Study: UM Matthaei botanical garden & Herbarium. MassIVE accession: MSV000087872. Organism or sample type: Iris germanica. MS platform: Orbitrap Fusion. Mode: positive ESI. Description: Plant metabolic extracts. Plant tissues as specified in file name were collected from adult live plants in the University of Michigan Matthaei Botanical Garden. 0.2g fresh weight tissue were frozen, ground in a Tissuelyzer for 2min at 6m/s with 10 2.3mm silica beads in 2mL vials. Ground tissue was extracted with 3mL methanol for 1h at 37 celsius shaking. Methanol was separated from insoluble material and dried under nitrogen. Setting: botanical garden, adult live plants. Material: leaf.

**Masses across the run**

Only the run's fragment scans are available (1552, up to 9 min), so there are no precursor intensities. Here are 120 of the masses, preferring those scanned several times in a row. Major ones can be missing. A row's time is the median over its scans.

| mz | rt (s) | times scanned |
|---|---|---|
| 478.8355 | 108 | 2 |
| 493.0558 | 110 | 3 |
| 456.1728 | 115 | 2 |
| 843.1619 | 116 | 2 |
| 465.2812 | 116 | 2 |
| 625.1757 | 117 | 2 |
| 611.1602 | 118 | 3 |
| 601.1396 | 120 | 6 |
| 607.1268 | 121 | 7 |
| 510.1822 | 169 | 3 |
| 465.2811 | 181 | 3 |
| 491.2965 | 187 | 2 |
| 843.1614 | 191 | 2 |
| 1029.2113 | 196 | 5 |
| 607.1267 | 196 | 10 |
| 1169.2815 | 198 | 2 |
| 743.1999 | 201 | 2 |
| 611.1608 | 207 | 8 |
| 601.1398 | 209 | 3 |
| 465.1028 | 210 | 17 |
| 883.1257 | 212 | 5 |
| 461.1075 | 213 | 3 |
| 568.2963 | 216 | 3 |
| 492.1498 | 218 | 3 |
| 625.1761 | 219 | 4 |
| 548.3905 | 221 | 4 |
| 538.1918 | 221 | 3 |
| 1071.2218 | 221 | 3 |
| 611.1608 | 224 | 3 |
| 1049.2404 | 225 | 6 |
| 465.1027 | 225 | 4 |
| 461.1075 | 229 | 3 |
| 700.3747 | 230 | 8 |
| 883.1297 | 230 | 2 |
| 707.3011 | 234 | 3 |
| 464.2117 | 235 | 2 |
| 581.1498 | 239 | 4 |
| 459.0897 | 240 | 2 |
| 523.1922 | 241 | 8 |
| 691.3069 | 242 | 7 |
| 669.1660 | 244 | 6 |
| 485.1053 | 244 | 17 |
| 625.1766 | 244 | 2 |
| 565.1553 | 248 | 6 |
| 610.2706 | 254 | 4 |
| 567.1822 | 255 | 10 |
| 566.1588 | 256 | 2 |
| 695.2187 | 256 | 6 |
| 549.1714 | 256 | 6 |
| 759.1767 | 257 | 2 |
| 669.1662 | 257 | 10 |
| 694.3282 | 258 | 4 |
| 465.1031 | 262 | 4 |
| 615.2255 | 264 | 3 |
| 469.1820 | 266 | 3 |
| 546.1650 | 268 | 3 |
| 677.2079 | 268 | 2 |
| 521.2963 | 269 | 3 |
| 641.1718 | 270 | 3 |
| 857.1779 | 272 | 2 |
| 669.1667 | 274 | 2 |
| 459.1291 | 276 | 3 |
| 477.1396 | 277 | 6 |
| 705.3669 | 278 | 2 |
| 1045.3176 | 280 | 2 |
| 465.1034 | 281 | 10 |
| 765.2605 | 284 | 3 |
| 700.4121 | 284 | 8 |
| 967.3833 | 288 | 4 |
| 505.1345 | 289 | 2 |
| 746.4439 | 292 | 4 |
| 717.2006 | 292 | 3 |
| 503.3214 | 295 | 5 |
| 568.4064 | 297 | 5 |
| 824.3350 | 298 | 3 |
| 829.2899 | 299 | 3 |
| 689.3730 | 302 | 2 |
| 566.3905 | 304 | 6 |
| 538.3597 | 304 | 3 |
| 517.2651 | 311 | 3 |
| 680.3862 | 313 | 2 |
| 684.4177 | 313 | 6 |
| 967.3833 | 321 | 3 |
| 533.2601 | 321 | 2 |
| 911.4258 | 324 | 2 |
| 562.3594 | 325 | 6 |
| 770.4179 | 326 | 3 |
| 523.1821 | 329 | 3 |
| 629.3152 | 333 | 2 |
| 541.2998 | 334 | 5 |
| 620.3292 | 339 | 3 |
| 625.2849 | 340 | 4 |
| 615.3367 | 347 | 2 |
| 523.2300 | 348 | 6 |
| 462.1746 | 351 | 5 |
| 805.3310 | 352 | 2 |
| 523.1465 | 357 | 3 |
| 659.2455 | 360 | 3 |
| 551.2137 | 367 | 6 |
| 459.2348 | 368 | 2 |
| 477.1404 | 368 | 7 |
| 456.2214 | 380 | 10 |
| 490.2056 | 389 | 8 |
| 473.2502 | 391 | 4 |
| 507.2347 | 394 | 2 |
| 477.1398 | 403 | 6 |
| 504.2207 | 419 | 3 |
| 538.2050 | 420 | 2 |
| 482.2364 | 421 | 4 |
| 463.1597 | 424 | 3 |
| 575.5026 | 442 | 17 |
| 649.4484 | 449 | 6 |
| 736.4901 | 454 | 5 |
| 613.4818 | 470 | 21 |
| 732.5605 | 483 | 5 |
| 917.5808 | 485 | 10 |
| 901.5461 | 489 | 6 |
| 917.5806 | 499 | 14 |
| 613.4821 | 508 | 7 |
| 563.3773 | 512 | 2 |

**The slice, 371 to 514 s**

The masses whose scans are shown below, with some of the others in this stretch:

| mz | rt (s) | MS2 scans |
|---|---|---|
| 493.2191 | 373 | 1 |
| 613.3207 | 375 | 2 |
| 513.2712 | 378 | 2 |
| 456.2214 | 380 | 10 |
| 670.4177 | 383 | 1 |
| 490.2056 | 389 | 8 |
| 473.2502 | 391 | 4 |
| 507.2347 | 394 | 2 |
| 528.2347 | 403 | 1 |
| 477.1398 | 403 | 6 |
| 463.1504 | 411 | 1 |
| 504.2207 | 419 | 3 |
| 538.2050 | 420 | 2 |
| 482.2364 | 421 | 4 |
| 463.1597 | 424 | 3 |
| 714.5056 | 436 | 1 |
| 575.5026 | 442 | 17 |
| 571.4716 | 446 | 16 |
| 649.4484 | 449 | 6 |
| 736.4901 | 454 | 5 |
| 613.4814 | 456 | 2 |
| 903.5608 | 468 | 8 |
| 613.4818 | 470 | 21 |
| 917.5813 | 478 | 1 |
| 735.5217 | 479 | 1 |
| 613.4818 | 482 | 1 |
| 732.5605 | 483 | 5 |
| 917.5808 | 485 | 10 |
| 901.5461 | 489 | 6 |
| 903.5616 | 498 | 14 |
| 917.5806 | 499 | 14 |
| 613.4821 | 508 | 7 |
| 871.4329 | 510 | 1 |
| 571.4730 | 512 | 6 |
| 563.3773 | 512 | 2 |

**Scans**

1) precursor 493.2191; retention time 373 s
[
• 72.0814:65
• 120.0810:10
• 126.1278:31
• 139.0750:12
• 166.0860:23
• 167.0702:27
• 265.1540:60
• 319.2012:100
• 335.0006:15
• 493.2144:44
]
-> Likely formula C24H32N2O9 ([M+H]+, ion C24H33N2O9+). This scan alone may not settle the call. (p = 0.78).
Fragment ions: m/z 72.0814 C4H10N+; m/z 120.0810 C8H10N+; m/z 126.1278 C8H16N+; m/z 139.0750 C8H11O2+; m/z 166.0860 C9H12NO2+; m/z 167.0702 C9H11O3+; m/z 265.1540 C14H21N2O3+; m/z 319.2012 C18H27N2O3+; m/z 493.2144 C24H33N2O9+ precursor

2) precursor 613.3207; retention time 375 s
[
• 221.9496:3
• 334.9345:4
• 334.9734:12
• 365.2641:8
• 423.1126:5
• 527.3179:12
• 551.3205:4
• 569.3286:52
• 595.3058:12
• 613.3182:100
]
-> Best ion formula, uncertain: C29H50NaO12+. This scan alone may not settle the call. (p = 0.71).
Fragment ions: m/z 527.3179 C26H48NaO9+ (loss of C3H2O3); m/z 551.3205 C28H48NaO9+ (loss of CH2O3); m/z 569.3286 C28H50NaO10+ (loss of CO2); m/z 613.3182 C29H50NaO12+ precursor

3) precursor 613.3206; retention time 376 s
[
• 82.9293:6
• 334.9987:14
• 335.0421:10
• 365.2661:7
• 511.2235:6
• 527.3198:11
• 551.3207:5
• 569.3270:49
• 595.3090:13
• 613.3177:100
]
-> Best ion formula, uncertain: C29H50NaO12+. This scan alone may not settle the call.

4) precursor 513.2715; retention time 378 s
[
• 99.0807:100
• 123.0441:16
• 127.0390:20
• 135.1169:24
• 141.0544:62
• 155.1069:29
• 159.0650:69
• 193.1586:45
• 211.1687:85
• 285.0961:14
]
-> Best ion formula, uncertain: C26H41O10+. This scan alone may not settle the call. (p = 0.89).
Fragment ions: m/z 99.0807 C6H11O+; m/z 123.0441 C7H7O2+; m/z 127.0390 C6H7O3+; m/z 135.1169 C10H15+; m/z 141.0544 C7H9O3+; m/z 155.1069 C9H15O2+; m/z 159.0650 C7H11O4+; m/z 193.1586 C13H21O+; m/z 211.1687 C13H23O2+; m/z 285.0961 C13H17O7+

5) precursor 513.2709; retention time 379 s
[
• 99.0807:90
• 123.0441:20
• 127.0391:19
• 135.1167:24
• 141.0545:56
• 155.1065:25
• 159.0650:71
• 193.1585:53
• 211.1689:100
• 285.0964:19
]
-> Best ion formula, uncertain: C26H41O10+. This scan alone may not settle the call. (p = 0.89).
Fragment ions: m/z 99.0807 C6H11O+; m/z 123.0441 C7H7O2+; m/z 127.0391 C6H7O3+; m/z 135.1167 C10H15+; m/z 141.0545 C7H9O3+; m/z 155.1065 C9H15O2+; m/z 159.0650 C7H11O4+; m/z 193.1585 C13H21O+; m/z 211.1689 C13H23O2+; m/z 285.0964 C13H17O7+

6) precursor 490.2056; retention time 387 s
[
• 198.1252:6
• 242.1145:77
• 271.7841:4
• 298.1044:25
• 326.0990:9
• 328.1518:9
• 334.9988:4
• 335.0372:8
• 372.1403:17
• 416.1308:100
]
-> Formula candidates: C23H33NNaO9+ 0.09.

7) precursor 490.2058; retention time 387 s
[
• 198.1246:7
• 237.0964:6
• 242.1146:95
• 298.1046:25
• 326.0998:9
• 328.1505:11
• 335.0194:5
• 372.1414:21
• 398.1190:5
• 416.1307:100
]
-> Formula candidates: C18H37NO12P+ 0.14.

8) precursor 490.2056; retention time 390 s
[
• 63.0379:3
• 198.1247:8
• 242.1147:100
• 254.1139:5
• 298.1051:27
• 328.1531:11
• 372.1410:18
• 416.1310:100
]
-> Formula candidates: C23H33NNaO9+ 0.28. Precursor loses C6H10O5 to 328.1531.

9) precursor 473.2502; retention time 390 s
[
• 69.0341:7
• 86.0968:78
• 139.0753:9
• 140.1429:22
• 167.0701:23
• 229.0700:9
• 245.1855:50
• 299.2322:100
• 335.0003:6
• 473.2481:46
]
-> Formula candidates: C22H37N2O9+ 0.17. By mass alone: 140.1429 C9H18N+, 86.0968 C5H12N+, 69.0341 C4H5O+.

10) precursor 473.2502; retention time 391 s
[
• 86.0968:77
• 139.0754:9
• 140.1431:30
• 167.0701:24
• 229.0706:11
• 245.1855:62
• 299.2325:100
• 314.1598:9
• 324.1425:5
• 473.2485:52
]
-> Formula candidates: C22H37N2O9+ 0.46. By mass alone: 140.1431 C9H18N+, 86.0968 C5H12N+.

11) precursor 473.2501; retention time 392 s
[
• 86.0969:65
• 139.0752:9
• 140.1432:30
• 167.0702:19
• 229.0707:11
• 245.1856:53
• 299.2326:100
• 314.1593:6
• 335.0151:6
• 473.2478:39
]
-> Formula candidates: C22H37N2O9+ 0.23; C23H41N2O4S2+ 0.09. By mass alone: 140.1432 C9H18N+, 86.0969 C5H12N+.

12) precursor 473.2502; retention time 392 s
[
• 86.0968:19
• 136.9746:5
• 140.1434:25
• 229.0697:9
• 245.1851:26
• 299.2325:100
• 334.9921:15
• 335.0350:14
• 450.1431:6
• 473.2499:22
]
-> By mass alone: 140.1434 C9H18N+, 86.0968 C5H12N+.

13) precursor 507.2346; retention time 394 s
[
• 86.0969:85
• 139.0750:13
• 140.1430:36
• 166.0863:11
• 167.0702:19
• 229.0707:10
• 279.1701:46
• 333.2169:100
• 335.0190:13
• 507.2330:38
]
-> Formula candidates: C25H35N2O9+ 0.08. By mass alone: 140.1430 C9H18N+, 86.0969 C5H12N+.

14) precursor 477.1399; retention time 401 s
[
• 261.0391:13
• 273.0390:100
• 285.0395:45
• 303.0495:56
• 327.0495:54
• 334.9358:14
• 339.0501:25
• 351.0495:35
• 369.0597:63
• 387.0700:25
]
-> Likely formula C23H24O11 ([M+H]+, ion C23H25O11+). (p = 0.77).
Fragment ions: m/z 261.0391 C13H9O6+; m/z 273.0390 C14H9O6+; m/z 285.0395 C15H9O6+; m/z 303.0495 C15H11O7+; m/z 327.0495 C17H11O7+; m/z 387.0700 C19H15O9+ (loss of C4H10O2)

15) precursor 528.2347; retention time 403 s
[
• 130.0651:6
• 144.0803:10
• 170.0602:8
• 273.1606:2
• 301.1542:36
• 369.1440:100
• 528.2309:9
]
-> Formula candidates: C27H34N3O8+ 0.10. By mass alone: 144.0803 C10H10N+, 130.0651 C9H8N+.

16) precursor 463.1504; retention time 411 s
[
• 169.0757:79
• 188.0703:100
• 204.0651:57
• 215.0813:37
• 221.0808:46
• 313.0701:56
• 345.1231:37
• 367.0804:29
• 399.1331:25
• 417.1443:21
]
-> Likely formula C25H22N2O7 ([M+H]+, ion C25H23N2O7+). (p = 0.86).
Fragment ions: m/z 169.0757 C11H9N2+; m/z 188.0703 C11H10NO2+; m/z 204.0651 C11H10NO3+; m/z 215.0813 C12H11N2O2+; m/z 221.0808 C12H13O4+; m/z 313.0701 C17H13O6+; m/z 345.1231 C21H17N2O3+; m/z 367.0804 C20H15O7+ (loss of C5H8N2); m/z 399.1331 C24H19N2O4+ (loss of CH2O2 + H2O); m/z 417.1443 C24H21N2O5+ (loss of CH2O2)

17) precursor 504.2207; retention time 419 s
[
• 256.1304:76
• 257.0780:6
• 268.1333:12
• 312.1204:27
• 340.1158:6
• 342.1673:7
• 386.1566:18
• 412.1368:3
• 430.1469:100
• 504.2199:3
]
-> Formula candidates: C24H35NNaO9+ 0.28.

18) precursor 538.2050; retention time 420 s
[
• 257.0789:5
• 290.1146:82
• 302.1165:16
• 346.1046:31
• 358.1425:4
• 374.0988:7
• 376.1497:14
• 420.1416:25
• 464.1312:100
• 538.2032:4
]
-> Formula candidates: C27H33NNaO9+ 0.52. Top candidate: [M+Na]+ of C27H33NO9. If C27H33NNaO9+: assigned ions: 464.1312 C23H23NNaO8+, 420.1416 C22H23NNaO6+, 374.0988 C20H17NNaO5+, 358.1425 C21H21NNaO3+, 346.1046 C19H17NNaO4+, 290.1146 C17H17NNaO2+, 257.0789 C13H14NaO4+.

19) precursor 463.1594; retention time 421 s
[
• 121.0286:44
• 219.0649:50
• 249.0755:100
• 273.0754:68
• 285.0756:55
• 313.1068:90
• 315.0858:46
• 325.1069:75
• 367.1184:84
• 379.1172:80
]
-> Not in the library, but it fragments like 1,5-anhydro-1-[2,4,6-trihydroxy-3-(4-hydroxybenzoyl)phenyl]-d-glucitol (O=C(c1ccc(O)cc1)c1c(O)cc(O)c(C2OC(CO)C(O)C(O)C2O)c1O) offset by +54.0470 = +C4H6. 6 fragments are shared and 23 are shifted. That gives C23H26O10 ([M+H]+). Treat the relationship as a lead only.
Fragment ions: m/z 121.0286 C7H5O2+; m/z 219.0649 C12H11O4+; m/z 249.0755 C13H13O5+; m/z 273.0754 C15H13O5+; m/z 285.0756 C16H13O5+; m/z 313.1068 C18H17O5+; m/z 315.0858 C17H15O6+; m/z 325.1069 C19H17O5+; m/z 367.1184 C21H19O6+; m/z 379.1172 C22H19O6+

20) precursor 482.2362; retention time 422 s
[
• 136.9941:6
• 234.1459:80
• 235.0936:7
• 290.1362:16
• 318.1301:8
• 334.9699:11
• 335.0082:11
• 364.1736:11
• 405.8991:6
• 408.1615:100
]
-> Formula candidates: C22H37NNaO9+ 0.44.

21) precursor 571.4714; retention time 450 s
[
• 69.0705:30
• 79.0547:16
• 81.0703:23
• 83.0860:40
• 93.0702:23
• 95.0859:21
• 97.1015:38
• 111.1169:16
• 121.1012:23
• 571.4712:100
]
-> Best ion formula, uncertain: C37H63O4+.
Fragment ions: m/z 69.0705 C5H9+; m/z 79.0547 C6H7+; m/z 81.0703 C6H9+; m/z 83.0860 C6H11+; m/z 93.0702 C7H9+; m/z 95.0859 C7H11+; m/z 97.1015 C7H13+; m/z 111.1169 C8H15+; m/z 121.1012 C9H13+; m/z 571.4712 C37H63O4+ precursor

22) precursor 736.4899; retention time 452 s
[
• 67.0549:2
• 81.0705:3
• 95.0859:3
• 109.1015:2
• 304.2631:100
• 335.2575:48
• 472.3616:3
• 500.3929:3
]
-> Likely LNAPE 36:6|LNAPE 18:3/N-18:3, CCC=CCC=CCC=CCCCCCCCC(=O)NCCOP(=O)(O)OCC(O)COC(=O)CCCCCCCC=CCC=CCC=CCC or a close isomer (C41H70NO8P, [M+H]+). (p = 0.79).
Fragment ions: m/z 304.2631 C20H34NO+; m/z 335.2575 C21H35O3+

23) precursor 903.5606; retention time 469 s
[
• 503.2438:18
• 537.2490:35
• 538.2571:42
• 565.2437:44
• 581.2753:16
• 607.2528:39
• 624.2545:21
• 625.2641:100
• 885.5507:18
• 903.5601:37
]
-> Tentatively C=Cc1c(C)c2cc3nc(c4c5nc(cc6[nH]c(cc1[nH]2)c(C)c6CC)C(C)=C5C(=O)OC4(O)C(=O)OC)C(CCC(=O)OCC=C(C)CCCC(C)CCCC(C)CCCC(C)C)C3C or a related isomer (C55H74N4O7, [M+H]+). (p = 0.62).
Fragment ions: m/z 537.2490 C32H33N4O4+; m/z 565.2437 C33H33N4O5+; m/z 581.2753 C34H37N4O5+; m/z 607.2528 C35H35N4O6+; m/z 625.2641 C35H37N4O7+; m/z 885.5507 C55H73N4O6+ (loss of H2O); m/z 903.5601 C55H75N4O7+ precursor

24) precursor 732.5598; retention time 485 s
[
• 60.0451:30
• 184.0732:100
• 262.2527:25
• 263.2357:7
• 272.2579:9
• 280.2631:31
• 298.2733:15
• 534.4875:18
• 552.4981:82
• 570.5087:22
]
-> Precursor loses C6H10O5 to 570.5087, C6H12O6 to 552.4981. By mass alone: 60.0451 C2H6NO+.

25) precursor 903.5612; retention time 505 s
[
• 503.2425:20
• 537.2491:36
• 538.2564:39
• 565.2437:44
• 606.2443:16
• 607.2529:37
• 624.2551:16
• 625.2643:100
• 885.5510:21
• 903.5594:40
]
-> Tentatively C=Cc1c(C)c2cc3nc(c4c5nc(cc6[nH]c(cc1[nH]2)c(C)c6CC)C(C)=C5C(=O)OC4(O)C(=O)OC)C(CCC(=O)OCC=C(C)CCCC(C)CCCC(C)CCCC(C)C)C3C or a related isomer (C55H74N4O7, [M+H]+). (p = 0.62). Likely class: Tetrapyrroles and derivatives.
Fragment ions: m/z 537.2491 C32H33N4O4+; m/z 538.2564 C29H36N3O7+; m/z 565.2437 C33H33N4O5+; m/z 607.2529 C35H35N4O6+; m/z 625.2643 C35H37N4O7+; m/z 885.5510 C55H73N4O6+ (loss of H2O); m/z 903.5594 C55H75N4O7+ precursor

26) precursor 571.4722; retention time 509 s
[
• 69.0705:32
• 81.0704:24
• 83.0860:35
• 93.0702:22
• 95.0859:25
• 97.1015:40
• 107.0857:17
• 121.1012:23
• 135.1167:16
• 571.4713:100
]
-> Best ion formula, uncertain: C37H63O4+.
Fragment ions: m/z 69.0705 C5H9+; m/z 81.0704 C6H9+; m/z 83.0860 C6H11+; m/z 93.0702 C7H9+; m/z 95.0859 C7H11+; m/z 97.1015 C7H13+; m/z 107.0857 C8H11+; m/z 121.1012 C9H13+; m/z 135.1167 C10H15+; m/z 571.4713 C37H63O4+ precursor

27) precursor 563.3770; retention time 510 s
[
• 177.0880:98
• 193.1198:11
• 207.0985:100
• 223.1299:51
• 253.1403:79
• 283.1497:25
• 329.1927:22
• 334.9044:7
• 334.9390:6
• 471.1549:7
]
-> Formula candidates: C27H56NaO10+ 0.57. Top candidate: [M+Na]+ of C27H56O10.

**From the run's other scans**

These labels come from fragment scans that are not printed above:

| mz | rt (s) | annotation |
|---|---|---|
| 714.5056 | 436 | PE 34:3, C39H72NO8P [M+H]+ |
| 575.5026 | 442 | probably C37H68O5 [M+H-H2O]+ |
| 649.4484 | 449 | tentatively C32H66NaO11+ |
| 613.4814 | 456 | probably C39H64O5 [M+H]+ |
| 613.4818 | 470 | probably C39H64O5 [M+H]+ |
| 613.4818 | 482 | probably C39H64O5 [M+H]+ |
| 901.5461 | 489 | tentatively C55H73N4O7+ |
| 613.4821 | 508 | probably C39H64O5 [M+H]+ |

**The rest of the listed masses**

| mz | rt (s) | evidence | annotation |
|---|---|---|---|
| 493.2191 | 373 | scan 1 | probably C24H32N2O9 [M+H]+ |
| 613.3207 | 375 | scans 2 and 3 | tentatively C29H50NaO12+ |
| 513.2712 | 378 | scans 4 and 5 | tentatively C26H41O10+ |
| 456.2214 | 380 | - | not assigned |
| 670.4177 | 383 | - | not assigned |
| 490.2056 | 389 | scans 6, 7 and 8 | not assigned |
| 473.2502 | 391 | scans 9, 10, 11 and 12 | not assigned |
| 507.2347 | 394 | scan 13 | not assigned |
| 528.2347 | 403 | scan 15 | not assigned |
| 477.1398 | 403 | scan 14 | probably C23H24O11 [M+H]+ |
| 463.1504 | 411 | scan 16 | probably C25H22N2O7 [M+H]+ |
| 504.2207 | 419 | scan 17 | not assigned |
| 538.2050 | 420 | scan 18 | not assigned |
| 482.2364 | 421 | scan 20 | not assigned |
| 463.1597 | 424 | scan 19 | probably C23H26O10 [M+H]+ |
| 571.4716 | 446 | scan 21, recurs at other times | tentatively C37H63O4+ (perhaps background, or a peak's tail) |
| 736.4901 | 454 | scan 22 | likely LNAPE 36:6|LNAPE 18:3/N-18:3 or an isomer, C41H70NO8P [M+H]+ |
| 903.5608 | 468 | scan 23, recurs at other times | tentatively C=Cc1c(C)c2cc3nc(c4c5nc(cc6[nH]c(cc1[nH]2)c(C)c6CC)C(C)=C5C(=O)OC4(O)C(=O)OC)C(CCC(=O)OCC=C(C)CCCC(C)CCCC(C)CCCC(C)C)C3C or an isomer, C55H74N4O7 [M+H]+ (perhaps background, or a peak's tail) |
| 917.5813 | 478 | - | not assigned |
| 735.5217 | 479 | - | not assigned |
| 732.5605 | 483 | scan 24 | not assigned |
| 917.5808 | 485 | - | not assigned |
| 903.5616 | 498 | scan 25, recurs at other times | tentatively C=Cc1c(C)c2cc3nc(c4c5nc(cc6[nH]c(cc1[nH]2)c(C)c6CC)C(C)=C5C(=O)OC4(O)C(=O)OC)C(CCC(=O)OCC=C(C)CCCC(C)CCCC(C)CCCC(C)C)C3C or an isomer, C55H74N4O7 [M+H]+ (perhaps background, or a peak's tail) |
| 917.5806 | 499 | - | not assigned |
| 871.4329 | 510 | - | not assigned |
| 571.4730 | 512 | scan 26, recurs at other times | tentatively C37H63O4+ (perhaps background, or a peak's tail) |
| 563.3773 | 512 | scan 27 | not assigned |